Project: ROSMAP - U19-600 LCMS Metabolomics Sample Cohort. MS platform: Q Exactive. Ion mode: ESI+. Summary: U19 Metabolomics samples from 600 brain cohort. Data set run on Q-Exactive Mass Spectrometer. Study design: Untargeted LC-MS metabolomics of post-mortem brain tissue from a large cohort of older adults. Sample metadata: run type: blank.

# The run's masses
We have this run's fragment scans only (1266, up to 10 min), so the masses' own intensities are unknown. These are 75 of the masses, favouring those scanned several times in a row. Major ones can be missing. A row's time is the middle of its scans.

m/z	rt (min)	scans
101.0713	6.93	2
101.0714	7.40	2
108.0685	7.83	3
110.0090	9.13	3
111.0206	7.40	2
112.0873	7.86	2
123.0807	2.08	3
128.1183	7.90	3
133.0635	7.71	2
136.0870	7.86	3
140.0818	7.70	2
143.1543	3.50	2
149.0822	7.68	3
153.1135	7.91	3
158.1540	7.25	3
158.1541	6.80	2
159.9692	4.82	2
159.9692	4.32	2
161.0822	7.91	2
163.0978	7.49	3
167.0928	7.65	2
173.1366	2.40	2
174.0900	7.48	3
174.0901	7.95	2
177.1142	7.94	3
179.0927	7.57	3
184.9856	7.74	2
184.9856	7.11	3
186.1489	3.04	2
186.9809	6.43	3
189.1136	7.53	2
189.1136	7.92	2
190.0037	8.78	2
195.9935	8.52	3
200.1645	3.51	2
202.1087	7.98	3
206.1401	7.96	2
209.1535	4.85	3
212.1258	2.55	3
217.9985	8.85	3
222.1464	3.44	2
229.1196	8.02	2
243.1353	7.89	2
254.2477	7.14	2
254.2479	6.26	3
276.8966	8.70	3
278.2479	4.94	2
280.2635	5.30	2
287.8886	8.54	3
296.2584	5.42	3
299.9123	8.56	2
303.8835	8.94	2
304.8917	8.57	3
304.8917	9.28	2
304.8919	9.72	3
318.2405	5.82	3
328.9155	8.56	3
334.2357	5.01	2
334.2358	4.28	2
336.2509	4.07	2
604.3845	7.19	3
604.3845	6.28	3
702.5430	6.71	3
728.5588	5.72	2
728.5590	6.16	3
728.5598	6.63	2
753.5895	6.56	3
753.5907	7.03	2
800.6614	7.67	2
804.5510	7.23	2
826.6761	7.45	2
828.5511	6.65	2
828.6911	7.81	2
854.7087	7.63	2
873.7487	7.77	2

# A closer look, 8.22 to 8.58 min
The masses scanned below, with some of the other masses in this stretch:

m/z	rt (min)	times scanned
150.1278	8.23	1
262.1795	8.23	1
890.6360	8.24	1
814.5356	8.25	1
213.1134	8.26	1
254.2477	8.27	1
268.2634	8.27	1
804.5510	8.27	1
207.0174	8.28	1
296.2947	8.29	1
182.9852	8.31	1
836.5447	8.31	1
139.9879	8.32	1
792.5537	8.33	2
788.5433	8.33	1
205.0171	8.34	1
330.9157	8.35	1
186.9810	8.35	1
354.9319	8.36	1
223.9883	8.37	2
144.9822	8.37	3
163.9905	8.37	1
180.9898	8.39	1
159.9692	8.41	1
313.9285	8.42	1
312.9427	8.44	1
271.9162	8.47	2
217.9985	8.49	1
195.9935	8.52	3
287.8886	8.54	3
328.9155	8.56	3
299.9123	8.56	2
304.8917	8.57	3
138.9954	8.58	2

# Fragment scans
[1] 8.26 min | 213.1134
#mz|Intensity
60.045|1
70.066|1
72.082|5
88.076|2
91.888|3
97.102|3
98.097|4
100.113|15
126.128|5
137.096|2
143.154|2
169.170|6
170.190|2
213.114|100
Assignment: Tentative composition C12H13N4+. Another ion of the same compound would help confirm this.

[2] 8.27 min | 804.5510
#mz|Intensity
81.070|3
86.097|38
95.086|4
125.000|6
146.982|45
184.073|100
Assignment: Fragment formulas: 146.982 C2H5NaO4P+, 86.097 C5H12N+. Tentative composition C44H80NNaO8P+. Class: Glycerophospholipids.

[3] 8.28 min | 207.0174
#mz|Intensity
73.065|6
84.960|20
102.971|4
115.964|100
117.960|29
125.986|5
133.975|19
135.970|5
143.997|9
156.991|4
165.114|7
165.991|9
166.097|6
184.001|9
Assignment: Reads as inorganic or metal-containing ion. This scan alone may not settle the call.

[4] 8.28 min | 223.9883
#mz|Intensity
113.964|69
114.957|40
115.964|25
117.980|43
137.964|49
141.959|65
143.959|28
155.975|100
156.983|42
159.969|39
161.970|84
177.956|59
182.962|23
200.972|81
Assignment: Reads as inorganic or metal-containing ion.

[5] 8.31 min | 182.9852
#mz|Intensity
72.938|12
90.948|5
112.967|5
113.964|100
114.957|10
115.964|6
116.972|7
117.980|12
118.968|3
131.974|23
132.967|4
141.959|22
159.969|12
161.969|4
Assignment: Reads as inorganic or metal-containing ion.

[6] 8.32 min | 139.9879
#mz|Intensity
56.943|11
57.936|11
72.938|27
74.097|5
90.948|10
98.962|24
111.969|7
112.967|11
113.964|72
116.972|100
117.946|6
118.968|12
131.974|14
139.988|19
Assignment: Reads as inorganic or metal-containing ion.

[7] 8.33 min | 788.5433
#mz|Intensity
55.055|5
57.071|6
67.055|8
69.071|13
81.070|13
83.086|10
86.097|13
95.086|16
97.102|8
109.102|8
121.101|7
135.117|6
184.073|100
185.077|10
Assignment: Likely the lipid PS 36:2 (C42H78NO10P, [M+H]+).

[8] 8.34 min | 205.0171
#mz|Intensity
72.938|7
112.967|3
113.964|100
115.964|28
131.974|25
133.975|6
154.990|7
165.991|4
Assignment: Reads as inorganic or metal-containing ion.

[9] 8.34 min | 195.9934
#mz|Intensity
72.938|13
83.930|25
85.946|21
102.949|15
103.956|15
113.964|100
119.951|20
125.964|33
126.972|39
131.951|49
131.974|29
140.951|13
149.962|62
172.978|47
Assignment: Reads as inorganic or metal-containing ion.

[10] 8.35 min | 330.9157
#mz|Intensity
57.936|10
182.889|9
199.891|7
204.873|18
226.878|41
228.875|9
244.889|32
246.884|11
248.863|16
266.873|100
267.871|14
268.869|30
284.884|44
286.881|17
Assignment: Reads as inorganic or metal-containing ion.

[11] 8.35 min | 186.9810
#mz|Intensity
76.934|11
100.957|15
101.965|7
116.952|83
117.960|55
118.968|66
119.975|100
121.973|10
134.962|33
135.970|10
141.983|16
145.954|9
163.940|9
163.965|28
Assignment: Reads as inorganic or metal-containing ion.

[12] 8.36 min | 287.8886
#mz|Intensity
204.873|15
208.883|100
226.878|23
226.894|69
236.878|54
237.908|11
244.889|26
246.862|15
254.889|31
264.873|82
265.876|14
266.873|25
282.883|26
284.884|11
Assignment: Reads as inorganic or metal-containing ion.

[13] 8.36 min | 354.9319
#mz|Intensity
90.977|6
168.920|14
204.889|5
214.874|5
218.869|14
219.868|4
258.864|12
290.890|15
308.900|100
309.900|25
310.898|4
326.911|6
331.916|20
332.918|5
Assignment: Reads as inorganic or metal-containing ion.

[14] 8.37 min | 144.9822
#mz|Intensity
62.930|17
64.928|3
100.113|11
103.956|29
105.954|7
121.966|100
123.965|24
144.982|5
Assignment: Reads as inorganic or metal-containing ion.

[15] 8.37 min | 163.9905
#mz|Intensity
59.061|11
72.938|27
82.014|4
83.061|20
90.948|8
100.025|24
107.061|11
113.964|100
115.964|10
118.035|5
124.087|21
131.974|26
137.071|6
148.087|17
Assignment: Reads as inorganic or metal-containing ion.

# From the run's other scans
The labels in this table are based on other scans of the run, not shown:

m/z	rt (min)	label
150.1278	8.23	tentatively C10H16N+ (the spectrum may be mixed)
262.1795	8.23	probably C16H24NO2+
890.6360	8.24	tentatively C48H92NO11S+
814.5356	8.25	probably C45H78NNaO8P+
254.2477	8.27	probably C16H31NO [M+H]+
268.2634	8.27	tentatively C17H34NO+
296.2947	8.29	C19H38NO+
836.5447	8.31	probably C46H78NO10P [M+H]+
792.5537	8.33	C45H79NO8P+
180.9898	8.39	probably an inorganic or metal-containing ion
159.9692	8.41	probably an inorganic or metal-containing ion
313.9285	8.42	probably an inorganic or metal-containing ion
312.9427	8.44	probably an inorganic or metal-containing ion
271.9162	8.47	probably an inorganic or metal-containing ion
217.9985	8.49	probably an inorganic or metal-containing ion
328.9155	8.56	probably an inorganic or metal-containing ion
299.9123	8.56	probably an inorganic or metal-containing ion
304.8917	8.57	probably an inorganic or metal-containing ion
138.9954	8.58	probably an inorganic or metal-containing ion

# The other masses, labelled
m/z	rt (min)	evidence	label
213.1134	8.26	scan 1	tentatively C12H13N4+
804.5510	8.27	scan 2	tentatively C44H80NNaO8P+
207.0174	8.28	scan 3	probably an inorganic or metal-containing ion
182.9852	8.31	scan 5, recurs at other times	probably an inorganic or metal-containing ion (perhaps background, or a peak's tail)
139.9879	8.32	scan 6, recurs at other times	probably an inorganic or metal-containing ion (perhaps background, or a peak's tail)
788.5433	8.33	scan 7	likely PS 36:2, C42H78NO10P [M+H]+
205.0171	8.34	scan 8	probably an inorganic or metal-containing ion
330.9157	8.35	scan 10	probably an inorganic or metal-containing ion
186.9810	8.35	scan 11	probably an inorganic or metal-containing ion
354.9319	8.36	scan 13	probably an inorganic or metal-containing ion
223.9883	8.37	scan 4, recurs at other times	probably an inorganic or metal-containing ion (perhaps background, or a peak's tail)
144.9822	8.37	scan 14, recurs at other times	probably an inorganic or metal-containing ion (perhaps background, or a peak's tail)
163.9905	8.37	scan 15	probably an inorganic or metal-containing ion
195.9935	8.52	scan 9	probably an inorganic or metal-containing ion
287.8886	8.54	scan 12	probably an inorganic or metal-containing ion